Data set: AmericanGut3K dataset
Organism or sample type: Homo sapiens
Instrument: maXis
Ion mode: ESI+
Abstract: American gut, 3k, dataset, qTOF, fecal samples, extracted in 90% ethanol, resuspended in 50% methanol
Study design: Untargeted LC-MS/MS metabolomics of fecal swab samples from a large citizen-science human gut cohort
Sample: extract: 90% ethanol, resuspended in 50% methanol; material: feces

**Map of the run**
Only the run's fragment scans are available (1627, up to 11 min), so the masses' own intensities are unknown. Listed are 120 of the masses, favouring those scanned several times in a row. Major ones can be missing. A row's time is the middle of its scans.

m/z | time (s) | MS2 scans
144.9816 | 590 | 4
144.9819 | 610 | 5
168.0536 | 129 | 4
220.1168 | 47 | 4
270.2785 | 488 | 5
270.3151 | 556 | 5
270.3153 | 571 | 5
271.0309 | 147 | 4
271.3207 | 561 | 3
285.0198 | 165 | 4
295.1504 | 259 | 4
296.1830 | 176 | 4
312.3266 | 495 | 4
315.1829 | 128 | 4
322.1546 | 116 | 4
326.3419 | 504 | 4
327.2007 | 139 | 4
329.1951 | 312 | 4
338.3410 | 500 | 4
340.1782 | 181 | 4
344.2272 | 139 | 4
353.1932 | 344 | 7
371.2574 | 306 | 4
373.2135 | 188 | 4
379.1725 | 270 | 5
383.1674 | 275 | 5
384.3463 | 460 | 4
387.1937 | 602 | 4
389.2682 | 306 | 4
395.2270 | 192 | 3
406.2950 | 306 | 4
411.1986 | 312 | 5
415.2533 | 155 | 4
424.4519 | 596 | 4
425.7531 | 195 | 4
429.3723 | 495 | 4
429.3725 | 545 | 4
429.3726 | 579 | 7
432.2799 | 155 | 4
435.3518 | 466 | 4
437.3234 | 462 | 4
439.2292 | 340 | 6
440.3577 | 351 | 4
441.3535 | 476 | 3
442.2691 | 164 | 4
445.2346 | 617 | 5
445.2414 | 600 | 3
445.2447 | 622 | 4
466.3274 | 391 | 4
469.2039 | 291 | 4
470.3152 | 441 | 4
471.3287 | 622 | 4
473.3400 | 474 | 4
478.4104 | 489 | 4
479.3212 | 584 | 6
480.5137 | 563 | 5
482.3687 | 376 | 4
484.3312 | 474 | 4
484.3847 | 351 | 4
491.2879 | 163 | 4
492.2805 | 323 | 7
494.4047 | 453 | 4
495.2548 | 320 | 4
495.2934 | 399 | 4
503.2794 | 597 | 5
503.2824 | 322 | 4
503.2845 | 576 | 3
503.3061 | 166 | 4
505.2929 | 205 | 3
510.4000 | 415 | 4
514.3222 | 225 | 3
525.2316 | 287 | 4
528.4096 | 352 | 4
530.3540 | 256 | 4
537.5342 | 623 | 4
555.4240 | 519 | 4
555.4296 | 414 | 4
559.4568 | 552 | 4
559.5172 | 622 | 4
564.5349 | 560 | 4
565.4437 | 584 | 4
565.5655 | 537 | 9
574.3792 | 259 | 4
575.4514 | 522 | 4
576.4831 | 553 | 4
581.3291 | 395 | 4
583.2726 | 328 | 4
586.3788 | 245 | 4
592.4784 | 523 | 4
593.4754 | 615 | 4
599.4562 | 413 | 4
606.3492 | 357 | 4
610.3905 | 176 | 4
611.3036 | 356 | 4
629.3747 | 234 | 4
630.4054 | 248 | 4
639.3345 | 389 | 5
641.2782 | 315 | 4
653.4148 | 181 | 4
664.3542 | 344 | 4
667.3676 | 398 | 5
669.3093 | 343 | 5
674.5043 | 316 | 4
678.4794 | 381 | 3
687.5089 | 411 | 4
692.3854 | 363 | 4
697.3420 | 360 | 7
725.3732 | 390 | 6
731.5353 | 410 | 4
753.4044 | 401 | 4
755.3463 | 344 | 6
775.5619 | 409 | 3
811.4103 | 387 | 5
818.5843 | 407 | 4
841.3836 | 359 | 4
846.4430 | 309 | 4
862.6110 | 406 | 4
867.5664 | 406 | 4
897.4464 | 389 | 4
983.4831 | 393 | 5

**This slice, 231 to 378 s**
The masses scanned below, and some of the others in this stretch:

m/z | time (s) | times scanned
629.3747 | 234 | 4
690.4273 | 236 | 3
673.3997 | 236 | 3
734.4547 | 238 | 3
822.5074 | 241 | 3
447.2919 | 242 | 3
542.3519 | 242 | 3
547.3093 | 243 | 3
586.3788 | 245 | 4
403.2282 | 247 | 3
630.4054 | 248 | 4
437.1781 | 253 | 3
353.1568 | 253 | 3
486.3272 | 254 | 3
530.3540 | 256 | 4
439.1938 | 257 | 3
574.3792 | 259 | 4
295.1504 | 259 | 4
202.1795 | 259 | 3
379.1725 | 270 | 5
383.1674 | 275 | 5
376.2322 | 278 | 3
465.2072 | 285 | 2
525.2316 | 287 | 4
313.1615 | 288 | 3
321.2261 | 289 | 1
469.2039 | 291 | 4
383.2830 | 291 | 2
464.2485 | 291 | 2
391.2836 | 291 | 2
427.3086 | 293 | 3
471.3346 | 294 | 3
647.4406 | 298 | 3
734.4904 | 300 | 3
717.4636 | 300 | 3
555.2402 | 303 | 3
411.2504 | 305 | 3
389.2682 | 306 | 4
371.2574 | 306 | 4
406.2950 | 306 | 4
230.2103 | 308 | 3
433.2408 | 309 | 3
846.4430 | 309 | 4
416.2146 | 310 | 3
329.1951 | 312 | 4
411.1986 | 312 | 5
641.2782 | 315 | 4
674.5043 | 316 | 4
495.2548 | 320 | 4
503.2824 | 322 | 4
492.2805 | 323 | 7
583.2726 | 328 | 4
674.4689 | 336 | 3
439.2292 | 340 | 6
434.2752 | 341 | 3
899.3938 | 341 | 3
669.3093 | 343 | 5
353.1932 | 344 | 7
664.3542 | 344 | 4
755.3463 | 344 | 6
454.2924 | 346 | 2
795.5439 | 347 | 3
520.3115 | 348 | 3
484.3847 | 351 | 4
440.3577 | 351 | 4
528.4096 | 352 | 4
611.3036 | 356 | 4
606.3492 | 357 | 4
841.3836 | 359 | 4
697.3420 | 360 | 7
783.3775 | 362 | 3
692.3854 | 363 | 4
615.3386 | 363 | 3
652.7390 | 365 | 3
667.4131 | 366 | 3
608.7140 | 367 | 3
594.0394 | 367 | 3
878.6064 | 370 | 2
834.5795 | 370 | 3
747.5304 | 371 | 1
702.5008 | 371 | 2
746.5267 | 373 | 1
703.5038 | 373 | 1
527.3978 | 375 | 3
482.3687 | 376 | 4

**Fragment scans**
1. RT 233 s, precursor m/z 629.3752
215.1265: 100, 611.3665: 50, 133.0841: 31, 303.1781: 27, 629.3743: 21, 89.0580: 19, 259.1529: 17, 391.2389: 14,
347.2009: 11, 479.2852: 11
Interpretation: Ion C29H57O14+, likely [M+H]+ of C29H56O14; structure open. Estimated probability 0.94.
Chance of each structure for C29H56O14 [M+H]+: O=C(O)CCCCCCCC(=O)OCCOCCOCCOCCOCCOCCOCCOCCOCCOCCO (in silico): 20%; not listed: 80%
Peak formulas, by exact mass: 215.1265: C11H19O4+; 259.1529: C13H23O5+; 303.1781: C15H27O6+; 479.2852: C23H43O10+; 629.3743: C29H57O14+ precursor

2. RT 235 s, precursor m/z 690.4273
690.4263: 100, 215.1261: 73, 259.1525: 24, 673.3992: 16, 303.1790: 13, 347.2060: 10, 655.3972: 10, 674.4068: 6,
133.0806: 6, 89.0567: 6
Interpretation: Ion C31H64NO15+, likely [M+NH4]+ of C31H60O15; structure open. Estimated probability 0.92.
Chance of each structure for C31H60O15 [M+NH4]+: O=C(O)CCCCCCCC(=O)OCCOCCOCCOCCOCCOCCOCCOCCOCCOCCOCCO (in silico): 19%; not listed: 81%
Peak formulas, by exact mass: 215.1261: C11H19O4+; 259.1525: C13H23O5+; 303.1790: C15H27O6+; 347.2060: C17H31O7+; 673.3992: C31H61O15+ (loss of NH3); 690.4263: C31H64NO15+ precursor

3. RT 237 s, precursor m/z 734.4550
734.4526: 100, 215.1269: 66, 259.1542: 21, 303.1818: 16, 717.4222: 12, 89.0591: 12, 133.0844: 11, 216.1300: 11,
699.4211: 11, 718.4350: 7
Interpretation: Composition C33H68NO16+; not identified further. Estimated probability 0.95.
Peak formulas, by exact mass: 89.0591: C4H9O2+; 215.1269: C11H19O4+; 259.1542: C13H23O5+; 303.1818: C18H25NO3+•; 717.4222: C33H65O16+ (loss of NH3); 734.4526: C33H68NO16+ precursor

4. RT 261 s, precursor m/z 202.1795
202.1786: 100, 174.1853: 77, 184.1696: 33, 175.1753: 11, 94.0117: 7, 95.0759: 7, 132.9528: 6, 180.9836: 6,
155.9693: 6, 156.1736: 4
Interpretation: Ion C11H24NO2+, likely [M+H]+ of C11H23NO2; structure open. Estimated probability 0.94.
Chance of each structure for C11H23NO2 [M+H]+: CCCCCCCCN(C=O)CCO (in silico): 18%; not listed: 82%
Peak formulas, by exact mass: 156.1736: C10H22N+ (loss of CH2O2); 174.1853: C10H24NO+ (loss of CO); 184.1696: C11H22NO+ (loss of H2O); 202.1786: C11H24NO2+ precursor

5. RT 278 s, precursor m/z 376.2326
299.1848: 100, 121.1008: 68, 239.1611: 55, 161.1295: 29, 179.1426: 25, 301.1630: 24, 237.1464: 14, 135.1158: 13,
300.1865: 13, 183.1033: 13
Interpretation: Ion C18H34NO7+, likely [M+NH4]+ of C18H30O7; structure open. Estimated probability 0.95.
Peak formulas, by exact mass: 121.1008: C9H13+; 135.1158: C10H15+; 179.1426: C12H19O+; 183.1033: C13H13N+•; 299.1848: C16H27O5+ (loss of C2H7NO2); 301.1630: C15H25O6+ (loss of C3H9NO)

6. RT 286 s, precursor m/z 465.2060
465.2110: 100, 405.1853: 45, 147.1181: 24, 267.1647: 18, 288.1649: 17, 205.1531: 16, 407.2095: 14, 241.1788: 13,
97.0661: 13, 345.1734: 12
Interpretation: Tentative composition C22H34NaO9+. This scan alone may not settle the call.

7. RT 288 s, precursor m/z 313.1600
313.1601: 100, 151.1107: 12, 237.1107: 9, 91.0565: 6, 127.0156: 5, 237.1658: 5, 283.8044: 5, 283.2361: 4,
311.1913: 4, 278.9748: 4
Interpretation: Tentative composition C14H26NaO6+. This scan alone may not settle the call.

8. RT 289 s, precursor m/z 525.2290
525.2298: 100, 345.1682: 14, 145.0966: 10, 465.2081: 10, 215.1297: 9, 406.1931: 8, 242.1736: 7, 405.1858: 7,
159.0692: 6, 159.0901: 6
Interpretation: Tentative composition C24H38NaO11+. This scan alone may not settle the call.

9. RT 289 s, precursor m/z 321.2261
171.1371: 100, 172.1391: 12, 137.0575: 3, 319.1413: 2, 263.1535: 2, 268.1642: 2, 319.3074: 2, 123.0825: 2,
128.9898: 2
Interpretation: Likely 2-[2-[2-(2-hydroxyethoxy)ethoxy]ethoxy]ethyl octanoate, CCCCCCCC(=O)OCCOCCOCCOCCO (C16H32O6, [M+H]+). Estimated probability 0.74. Likely class: Fatty Acyls. This scan alone may not settle the call.
Chance of each structure for C16H32O6 [M+H]+: 2-[2-[2-(2-hydroxyethoxy)ethoxy]ethoxy]ethyl octanoate, CCCCCCCC(=O)OCCOCCOCCOCCO: 74%; not listed: 26%
Peak formulas, by exact mass: 171.1371: C10H19O2+ (*CCOC(=O)CCCCCCC)

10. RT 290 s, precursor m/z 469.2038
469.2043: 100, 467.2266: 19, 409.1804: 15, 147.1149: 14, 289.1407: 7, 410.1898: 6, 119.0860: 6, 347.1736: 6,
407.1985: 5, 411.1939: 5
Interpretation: Tentative composition C21H34NaO10+.

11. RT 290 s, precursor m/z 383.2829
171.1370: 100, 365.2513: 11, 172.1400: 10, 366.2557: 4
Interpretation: Candidate ion formulas, none certain: C20H39N4OS+, score 0.24.

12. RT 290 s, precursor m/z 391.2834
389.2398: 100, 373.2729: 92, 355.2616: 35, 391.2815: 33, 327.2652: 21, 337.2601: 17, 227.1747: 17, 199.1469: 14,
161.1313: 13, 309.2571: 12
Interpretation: Composition C24H39O4+; not identified further. This scan alone may not settle the call. Estimated probability 0.98.
Peak formulas, by exact mass: 161.1313: C12H17+; 199.1469: C15H19+; 309.2571: C23H33+; 355.2616: C24H35O2+ (loss of 2 H2O); 373.2729: C24H37O3+ (loss of H2O); 391.2815: C24H39O4+ precursor

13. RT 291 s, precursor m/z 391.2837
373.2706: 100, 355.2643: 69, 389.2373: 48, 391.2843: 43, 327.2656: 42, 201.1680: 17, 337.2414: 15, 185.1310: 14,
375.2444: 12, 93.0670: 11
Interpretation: Composition C24H39O4+; not identified further. Estimated probability 1.00. Likely class: Steroids and steroid derivatives.
Peak formulas, by exact mass: 185.1310: C14H17+; 327.2656: C23H35O+ (loss of CH2O2 + H2O); 355.2643: C24H35O2+ (loss of 2 H2O); 373.2706: C24H37O3+ (loss of H2O); 391.2843: C24H39O4+ precursor

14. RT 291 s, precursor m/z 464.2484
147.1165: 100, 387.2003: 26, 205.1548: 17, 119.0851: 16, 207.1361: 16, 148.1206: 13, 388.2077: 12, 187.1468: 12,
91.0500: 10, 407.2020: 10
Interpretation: Tentative composition C21H38NO10+. Estimated probability 0.66.
Peak formulas, by exact mass: 119.0851: C9H11+; 147.1165: C11H15+; 187.1468: C14H19+; 387.2003: C19H31O8+ (loss of C2H7NO2); 388.2077: C19H32O8+•

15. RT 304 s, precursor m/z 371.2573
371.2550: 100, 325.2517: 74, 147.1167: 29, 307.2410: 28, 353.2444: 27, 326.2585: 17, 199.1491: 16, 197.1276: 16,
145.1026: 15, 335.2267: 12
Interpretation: Composition C24H35O3+; not identified further. May be an in-source fragment. Estimated probability 1.00.
Peak formulas, by exact mass: 147.1167: C11H15+; 307.2410: C23H31+ (loss of CH2O2 + H2O); 325.2517: C23H33O+ (loss of CH2O2); 326.2585: C23H34O+•; 371.2550: C24H35O3+ precursor

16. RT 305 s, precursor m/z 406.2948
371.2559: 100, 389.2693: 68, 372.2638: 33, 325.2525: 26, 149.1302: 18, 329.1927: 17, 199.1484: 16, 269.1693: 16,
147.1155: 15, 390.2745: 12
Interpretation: Ion C24H40NO4+, likely [M+NH4]+ of C24H36O4; structure open. Estimated probability 0.95.
Chance of each structure for C24H36O4 [M+NH4]+: 3,12-Diketocholanic acid, CC(CCC(=O)O)C1CCC2C3CCC4CC(=O)CCC4(C)C3CC(=O)C12C: 40%; 3,7-Diketocholanic acid, CC(CCC(=O)O)C1CCC2C3C(=O)CC4CC(=O)CCC4(C)C3CCC12C: 3%; not listed: 57%
Peak formulas, by exact mass: 147.1155: C11H15+; 199.1484: C15H19+; 325.2525: C23H33O+; 371.2559: C24H35O3+ (loss of H2O + NH3); 372.2638: C24H36O3+•; 389.2693: C24H37O4+ (loss of NH3)

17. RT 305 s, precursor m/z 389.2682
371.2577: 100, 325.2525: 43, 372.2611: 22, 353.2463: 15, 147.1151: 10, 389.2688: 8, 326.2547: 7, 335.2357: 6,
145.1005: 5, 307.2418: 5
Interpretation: Elutes with scan 16, and together they fit one molecule, C24H36O4, as [M+NH4]+ there and [M+H]+ here. That would make the ion C24H37O4+.
Peak formulas, by exact mass: 145.1005: C11H13+; 307.2418: C23H31+; 325.2525: C23H33O+ (loss of CH2O2 + H2O); 335.2357: C24H31O+ (loss of 3 H2O); 353.2463: C24H33O2+ (loss of 2 H2O); 371.2577: C24H35O3+ (loss of H2O); 389.2688: C24H37O4+ precursor

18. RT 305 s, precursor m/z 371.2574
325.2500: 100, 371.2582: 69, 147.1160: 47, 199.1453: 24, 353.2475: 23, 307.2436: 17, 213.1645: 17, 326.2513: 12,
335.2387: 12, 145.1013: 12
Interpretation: Comes out with scan 16, and the two masses fit one molecule, C24H36O4, as [M+NH4]+ there and [M+H-H2O]+ here. That would make the ion C24H35O3+.
Peak formulas, by exact mass: 145.1013: C11H13+; 147.1160: C11H15+; 213.1645: C16H21+; 325.2500: C23H33O+ (loss of CH2O2); 353.2475: C24H33O2+ (loss of H2O); 371.2582: C24H35O3+ precursor

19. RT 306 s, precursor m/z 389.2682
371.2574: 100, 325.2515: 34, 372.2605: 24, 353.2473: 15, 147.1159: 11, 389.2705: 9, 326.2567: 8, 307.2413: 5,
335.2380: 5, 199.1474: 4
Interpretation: Comes out with scan 16, and the two masses fit one molecule, C24H36O4, as [M+NH4]+ there and [M+H]+ here. That would make the ion C24H37O4+.
Peak formulas, by exact mass: 147.1159: C11H15+; 199.1474: C15H19+; 307.2413: C23H31+; 325.2515: C23H33O+ (loss of CH2O2 + H2O); 335.2380: C24H31O+ (loss of 3 H2O); 353.2473: C24H33O2+ (loss of 2 H2O); 371.2574: C24H35O3+ (loss of H2O); 389.2705: C24H37O4+ precursor

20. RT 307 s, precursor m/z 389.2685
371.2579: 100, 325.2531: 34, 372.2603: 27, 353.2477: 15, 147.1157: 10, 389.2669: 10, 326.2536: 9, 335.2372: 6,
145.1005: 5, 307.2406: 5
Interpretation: Appears at about the same time as scan 16, and together they fit one molecule, C24H36O4, as [M+NH4]+ there and [M+H]+ here. The ion is then C24H37O4+.
Peak formulas, by exact mass: 145.1005: C11H13+; 147.1157: C11H15+; 307.2406: C23H31+; 325.2531: C23H33O+ (loss of CH2O2 + H2O); 335.2372: C24H31O+ (loss of 3 H2O); 353.2477: C24H33O2+ (loss of 2 H2O); 371.2579: C24H35O3+ (loss of H2O); 389.2669: C24H37O4+ precursor

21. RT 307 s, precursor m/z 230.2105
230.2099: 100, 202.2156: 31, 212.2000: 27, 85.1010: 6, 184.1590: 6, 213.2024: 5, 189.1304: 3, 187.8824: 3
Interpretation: Ion C13H28NO2+, likely [M+H]+ of C13H27NO2; structure open. Estimated probability 0.93.
Peak formulas, by exact mass: 85.1010: C6H13+; 202.2156: C12H28NO+ (loss of CO); 212.2000: C13H26NO+ (loss of H2O); 230.2099: C13H28NO2+ precursor

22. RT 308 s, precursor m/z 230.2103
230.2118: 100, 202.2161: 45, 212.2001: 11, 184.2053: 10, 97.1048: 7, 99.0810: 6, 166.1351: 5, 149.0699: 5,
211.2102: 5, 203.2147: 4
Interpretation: Ion C13H28NO2+, likely [M+H]+ of C13H27NO2; structure open. Estimated probability 0.94.
Peak formulas, by exact mass: 99.0810: C6H11O+; 184.2053: C12H26N+ (loss of CH2O2); 202.2161: C12H28NO+ (loss of CO); 212.2001: C13H26NO+ (loss of H2O); 230.2118: C13H28NO2+ precursor

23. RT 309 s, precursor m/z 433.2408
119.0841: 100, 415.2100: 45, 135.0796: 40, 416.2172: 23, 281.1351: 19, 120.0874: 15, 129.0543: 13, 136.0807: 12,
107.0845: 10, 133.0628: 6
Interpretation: Formula only (level 4): C23H33FN4OS, [M+H]+.
Peak formulas, by exact mass: 107.0845: C8H11+; 135.0796: C9H11O+; 415.2100: C23H30FN3OS+•; 416.2172: C23H31FN3OS+ (loss of NH3)

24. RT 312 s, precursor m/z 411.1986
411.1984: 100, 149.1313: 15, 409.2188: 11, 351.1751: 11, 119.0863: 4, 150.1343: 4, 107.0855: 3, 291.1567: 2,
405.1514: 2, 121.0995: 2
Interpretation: Ion C19H32NaO8+, likely [M+Na]+ of C19H32O8; structure open. Estimated probability 0.95. Likely class: Carboxylic acids and derivatives.
Peak formulas, by exact mass: 107.0855: C8H11+; 119.0863: C9H11+; 149.1313: C11H17+; 351.1751: C17H28NaO6+ (loss of C2H4O2); 411.1984: C19H32NaO8+ precursor

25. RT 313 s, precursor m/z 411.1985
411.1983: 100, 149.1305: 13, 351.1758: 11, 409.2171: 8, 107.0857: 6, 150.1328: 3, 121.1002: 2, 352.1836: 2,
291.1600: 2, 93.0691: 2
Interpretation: Ion C19H32NaO8+, likely [M+Na]+ of C19H32O8; structure open. Estimated probability 0.96. Likely class: Carboxylic acids and derivatives.
Peak formulas, by exact mass: 93.0691: C7H9+; 107.0857: C8H11+; 121.1002: C9H13+; 291.1600: C17H23O4+; 351.1758: C17H28NaO6+ (loss of C2H4O2); 411.1983: C19H32NaO8+ precursor

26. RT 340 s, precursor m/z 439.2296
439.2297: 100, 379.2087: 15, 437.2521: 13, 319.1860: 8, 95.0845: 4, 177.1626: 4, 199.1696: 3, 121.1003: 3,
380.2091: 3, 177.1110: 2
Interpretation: Ion C21H36NaO8+, likely [M+Na]+ of C21H36O8; structure open. Estimated probability 0.92. Likely class: Carboxylic acids and derivatives.
Peak formulas, by exact mass: 95.0845: C7H11+; 121.1003: C9H13+; 177.1626: C13H21+; 199.1696: C12H23O2+; 319.1860: C17H28NaO4+; 379.2087: C19H32NaO6+ (loss of C2H4O2); 439.2297: C21H36NaO8+ precursor

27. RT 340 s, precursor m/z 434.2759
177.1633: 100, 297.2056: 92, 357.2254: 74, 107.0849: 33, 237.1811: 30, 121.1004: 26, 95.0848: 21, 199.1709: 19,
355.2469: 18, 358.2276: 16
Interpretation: Elutes with scan 26, and together they fit one molecule, C21H36O8, as [M+Na]+ there and [M+NH4]+ here. The ion is then C21H40NO8+.
Chance of each structure for C21H36O8 [M+NH4]+: [7-acetyloxy-4,4-bis(3-acetyloxypropyl)heptyl] acetate, CC(=O)OCCCC(CCCOC(C)=O)(CCCOC(C)=O)CCCOC(C)=O: 7%; [(2S,3S,4R)-2,3,4-triacetyloxytridecyl] acetate, CCCCCCCCCC(OC(C)=O)C(OC(C)=O)C(COC(C)=O)OC(C)=O: 5%; not listed: 88%
Peak formulas, by exact mass: 95.0848: C7H11+; 107.0849: C8H11+; 121.1004: C9H13+; 177.1633: C13H21+; 297.2056: C17H29O4+; 355.2469: C20H35O5+ (loss of CH5NO3); 357.2254: C19H33O6+ (loss of C2H7NO2)

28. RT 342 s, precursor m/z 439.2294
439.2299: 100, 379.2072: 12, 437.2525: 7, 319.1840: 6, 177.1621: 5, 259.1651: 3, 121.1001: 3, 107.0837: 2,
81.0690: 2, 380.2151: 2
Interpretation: Ion C21H36NaO8+, likely [M+Na]+ of C21H36O8; structure open. Estimated probability 0.95.
Peak formulas, by exact mass: 81.0690: C6H9+; 121.1001: C9H13+; 259.1651: C15H24NaO2+; 379.2072: C19H32NaO6+ (loss of C2H4O2); 439.2299: C21H36NaO8+ precursor

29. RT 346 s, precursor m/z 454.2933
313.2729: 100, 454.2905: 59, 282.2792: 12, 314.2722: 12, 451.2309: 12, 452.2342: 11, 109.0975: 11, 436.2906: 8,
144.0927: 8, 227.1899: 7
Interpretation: Lipid: LPE 16:0 (C21H44NO7P, [M+H]+). Branching and the place of the chain on the backbone are not determined.
Peak formulas, by exact mass: 282.2792: C18H36NO+; 313.2729: C19H37O3+; 454.2905: C21H45NO7P+ precursor

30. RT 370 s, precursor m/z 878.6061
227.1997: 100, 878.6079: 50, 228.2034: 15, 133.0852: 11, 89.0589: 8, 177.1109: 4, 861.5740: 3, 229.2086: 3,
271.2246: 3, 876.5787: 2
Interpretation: Likely CCCCCCCCCCCC(=O)OCCOCCOCCOCCOCCOCCOCCOCCOCCOCCOCCOCCOCCOCCOCCO or a close isomer (C42H84O17, [M+NH4]+). Estimated probability 0.76. Likely class: Fatty Acyls.
Peak formulas, by exact mass: 89.0589: C4H9O2+; 133.0852: C6H13O3+; 227.1997: C14H27O2+; 878.6079: C42H88NO17+ precursor

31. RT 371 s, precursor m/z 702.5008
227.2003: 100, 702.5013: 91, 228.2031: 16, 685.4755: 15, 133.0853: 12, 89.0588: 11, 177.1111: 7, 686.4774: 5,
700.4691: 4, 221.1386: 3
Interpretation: Likely CCCCCCCCCCCC(=O)OCCOCCOCCOCCOCCOCCOCCOCCOCCOCCOCCO or a close isomer (C34H68O13, [M+NH4]+). Estimated probability 0.75.
Peak formulas, by exact mass: 89.0588: C4H9O2+; 133.0853: C6H13O3+; 227.2003: C14H27O2+; 685.4755: C34H69O13+ (loss of NH3); 702.5013: C34H72NO13+ precursor

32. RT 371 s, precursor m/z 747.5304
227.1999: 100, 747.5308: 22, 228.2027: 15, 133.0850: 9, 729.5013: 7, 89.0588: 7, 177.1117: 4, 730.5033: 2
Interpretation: Tentatively CCCCCCCCCCCC(=O)OCCOCCOCCOCCOCCOCCOCCOCCOCCOCCOCCOCCO or a related isomer (C36H72O14, [M+NH4]+). Estimated probability 0.63. Likely class: Fatty Acyls. The selected precursor is its M+1 isotope peak.

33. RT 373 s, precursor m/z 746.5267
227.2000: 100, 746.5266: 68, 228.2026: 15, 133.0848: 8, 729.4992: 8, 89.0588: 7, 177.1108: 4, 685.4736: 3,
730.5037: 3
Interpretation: Likely CCCCCCCCCCCC(=O)OCCOCCOCCOCCOCCOCCOCCOCCOCCOCCOCCOCCO or a close isomer (C36H72O14, [M+NH4]+). Estimated probability 0.72. Likely class: Fatty Acyls.
Peak formulas, by exact mass: 89.0588: C4H9O2+; 133.0848: C6H13O3+; 227.2000: C14H27O2+; 729.4992: C36H73O14+ (loss of NH3); 746.5266: C36H76NO14+ precursor

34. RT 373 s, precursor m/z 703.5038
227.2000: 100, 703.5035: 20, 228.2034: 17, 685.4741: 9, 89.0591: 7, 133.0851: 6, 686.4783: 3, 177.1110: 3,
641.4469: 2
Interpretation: Ion C34H72NO13+, likely [M+NH4]+ of C34H68O13; structure open. The selected precursor is its M+1 isotope peak. Estimated probability 0.78.

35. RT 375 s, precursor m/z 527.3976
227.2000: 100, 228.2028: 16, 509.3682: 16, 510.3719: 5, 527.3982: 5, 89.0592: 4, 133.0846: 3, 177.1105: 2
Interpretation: Tentative composition C26H56NO9+. The selected precursor is its M+1 isotope peak. Estimated probability 0.52.

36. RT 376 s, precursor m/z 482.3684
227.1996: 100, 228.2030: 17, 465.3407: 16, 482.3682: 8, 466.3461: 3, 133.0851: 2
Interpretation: Likely CCCCCCCCCCCC(=O)OCCOCCOCCOCCOCCOCCO or a close isomer (C24H48O8, [M+NH4]+). Estimated probability 0.77. Likely class: Fatty Acyls.
Peak formulas, by exact mass: 227.1996: C14H27O2+; 465.3407: C24H49O8+ (loss of NH3); 482.3682: C24H52NO8+ precursor

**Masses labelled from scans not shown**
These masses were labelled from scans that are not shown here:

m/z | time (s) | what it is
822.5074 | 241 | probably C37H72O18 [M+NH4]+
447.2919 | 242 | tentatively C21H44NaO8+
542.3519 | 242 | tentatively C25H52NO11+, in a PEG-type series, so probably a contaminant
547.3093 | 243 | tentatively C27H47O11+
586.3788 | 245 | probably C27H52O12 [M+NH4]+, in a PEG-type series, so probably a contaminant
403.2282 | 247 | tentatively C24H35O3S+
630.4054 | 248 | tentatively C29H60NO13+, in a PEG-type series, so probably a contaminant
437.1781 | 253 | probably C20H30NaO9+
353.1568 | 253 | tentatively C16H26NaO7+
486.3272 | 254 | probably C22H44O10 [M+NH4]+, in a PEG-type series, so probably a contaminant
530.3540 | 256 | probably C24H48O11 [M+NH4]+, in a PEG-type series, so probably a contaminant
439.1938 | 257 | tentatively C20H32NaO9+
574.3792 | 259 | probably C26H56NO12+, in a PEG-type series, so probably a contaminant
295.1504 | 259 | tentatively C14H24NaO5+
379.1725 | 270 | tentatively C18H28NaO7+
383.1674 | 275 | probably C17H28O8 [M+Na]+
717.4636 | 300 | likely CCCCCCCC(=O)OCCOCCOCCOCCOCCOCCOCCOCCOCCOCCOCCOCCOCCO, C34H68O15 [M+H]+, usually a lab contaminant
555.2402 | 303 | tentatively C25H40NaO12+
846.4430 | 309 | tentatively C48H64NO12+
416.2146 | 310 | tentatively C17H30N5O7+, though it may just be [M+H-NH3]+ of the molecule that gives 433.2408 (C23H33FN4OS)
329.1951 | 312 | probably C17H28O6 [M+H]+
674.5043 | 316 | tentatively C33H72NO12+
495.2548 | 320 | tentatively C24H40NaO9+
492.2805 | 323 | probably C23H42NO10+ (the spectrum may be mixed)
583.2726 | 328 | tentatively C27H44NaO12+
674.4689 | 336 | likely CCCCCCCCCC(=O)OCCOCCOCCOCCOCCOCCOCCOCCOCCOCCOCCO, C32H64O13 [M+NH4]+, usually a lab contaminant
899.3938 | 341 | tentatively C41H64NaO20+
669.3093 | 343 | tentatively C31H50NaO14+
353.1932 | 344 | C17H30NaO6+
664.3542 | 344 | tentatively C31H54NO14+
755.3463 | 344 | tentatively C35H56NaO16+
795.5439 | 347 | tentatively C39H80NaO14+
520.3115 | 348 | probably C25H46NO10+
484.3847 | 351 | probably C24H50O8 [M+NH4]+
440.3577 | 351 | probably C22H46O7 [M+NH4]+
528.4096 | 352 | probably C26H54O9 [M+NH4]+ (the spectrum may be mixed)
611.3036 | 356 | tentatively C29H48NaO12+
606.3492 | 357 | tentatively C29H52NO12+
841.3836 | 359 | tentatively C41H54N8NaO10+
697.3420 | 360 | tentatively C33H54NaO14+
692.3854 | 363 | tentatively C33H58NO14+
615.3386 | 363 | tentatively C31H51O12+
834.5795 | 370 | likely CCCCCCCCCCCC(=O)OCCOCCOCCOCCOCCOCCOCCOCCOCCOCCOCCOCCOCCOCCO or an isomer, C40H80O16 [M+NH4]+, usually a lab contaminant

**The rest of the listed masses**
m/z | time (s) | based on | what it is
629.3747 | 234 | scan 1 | probably C29H56O14 [M+H]+, in a PEG-type series, so probably a contaminant
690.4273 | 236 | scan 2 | probably C31H60O15 [M+NH4]+
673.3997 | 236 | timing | probably [M+H]+ of the molecule that gives 690.4273 (C31H60O15)
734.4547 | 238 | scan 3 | C33H68NO16+
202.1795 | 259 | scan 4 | probably C11H23NO2 [M+H]+
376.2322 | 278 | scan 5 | probably C18H30O7 [M+NH4]+
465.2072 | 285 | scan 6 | tentatively C22H34NaO9+
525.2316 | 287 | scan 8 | tentatively C24H38NaO11+
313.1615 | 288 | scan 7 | tentatively C14H26NaO6+
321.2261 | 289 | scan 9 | likely 2-[2-[2-(2-hydroxyethoxy)ethoxy]ethoxy]ethyl octanoate, C16H32O6 [M+H]+, usually a lab contaminant
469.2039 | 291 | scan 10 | tentatively C21H34NaO10+
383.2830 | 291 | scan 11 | unassigned
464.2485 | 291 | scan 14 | tentatively C21H38NO10+
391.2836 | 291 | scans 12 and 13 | probably C24H39O4+
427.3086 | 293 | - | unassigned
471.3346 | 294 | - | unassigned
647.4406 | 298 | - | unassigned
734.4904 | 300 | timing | probably [M+NH4]+ of the molecule that gives 717.4636 (C34H68O15), usually a lab contaminant
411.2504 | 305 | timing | probably [M+Na]+ of the molecule that gives 406.2950 (C24H36O4)
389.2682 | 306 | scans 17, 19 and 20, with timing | probably [M+H]+ of the molecule that gives 406.2950 (C24H36O4)
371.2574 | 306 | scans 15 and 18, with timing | probably [M+H-H2O]+ of the molecule that gives 406.2950 (C24H36O4)
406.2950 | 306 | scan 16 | probably C24H36O4 [M+NH4]+
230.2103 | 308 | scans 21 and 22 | probably C13H27NO2 [M+H]+
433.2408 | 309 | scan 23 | probably C23H33FN4OS [M+H]+
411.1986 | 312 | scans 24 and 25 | probably C19H32O8 [M+Na]+
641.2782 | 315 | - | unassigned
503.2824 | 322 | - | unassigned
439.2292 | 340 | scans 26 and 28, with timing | probably [M+Na]+ of the molecule that gives 434.2752 (C21H36O8)
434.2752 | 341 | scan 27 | probably C21H36O8 [M+NH4]+
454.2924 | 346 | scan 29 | LPE 16:0, C21H44NO7P [M+H]+
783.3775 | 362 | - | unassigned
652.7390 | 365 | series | probably a PEG-type polymer or detergent, one of a series with steps of C2H4O
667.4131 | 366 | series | probably a PEG-type polymer or detergent, one of a series with steps of C2H4O
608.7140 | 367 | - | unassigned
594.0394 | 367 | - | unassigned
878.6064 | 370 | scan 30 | likely CCCCCCCCCCCC(=O)OCCOCCOCCOCCOCCOCCOCCOCCOCCOCCOCCOCCOCCOCCOCCO or an isomer, C42H84O17 [M+NH4]+, usually a lab contaminant
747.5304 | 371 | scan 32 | perhaps an isotope peak of C36H76NO14+, in a PEG-type series, so probably a contaminant
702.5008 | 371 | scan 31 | likely CCCCCCCCCCCC(=O)OCCOCCOCCOCCOCCOCCOCCOCCOCCOCCOCCO or an isomer, C34H68O13 [M+NH4]+, usually a lab contaminant
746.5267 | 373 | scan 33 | likely CCCCCCCCCCCC(=O)OCCOCCOCCOCCOCCOCCOCCOCCOCCOCCOCCOCCO or an isomer, C36H72O14 [M+NH4]+, usually a lab contaminant
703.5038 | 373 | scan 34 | perhaps an isotope peak of C34H72NO13+, in a PEG-type series, so probably a contaminant
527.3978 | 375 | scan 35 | perhaps an isotope peak of C26H56NO9+, in a PEG-type series, so probably a contaminant
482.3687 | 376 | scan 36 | likely CCCCCCCCCCCC(=O)OCCOCCOCCOCCOCCOCCO or an isomer, C24H48O8 [M+NH4]+, usually a lab contaminant

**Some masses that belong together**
- At 236 s, 2 masses probably come from one molecule, C31H60O15: 690.4273 [M+NH4]+ and 673.3997 [M+H]+.
- At 300 s, 2 masses probably come from one molecule, likely CCCCCCCC(=O)OCCOCCOCCOCCOCCOCCOCCOCCOCCOCCOCCOCCOCCO (C34H68O15), usually a lab contaminant: 717.4636 [M+H]+ and 734.4904 [M+NH4]+.
- At 306 s, 4 masses probably come from one molecule, C24H36O4: 406.2950 [M+NH4]+, 389.2682 [M+H]+, 411.2504 [M+Na]+ and 371.2574 [M+H-H2O]+.
- At 341 s, 2 masses probably come from one molecule, C21H36O8: 434.2752 [M+NH4]+ and 439.2292 [M+Na]+.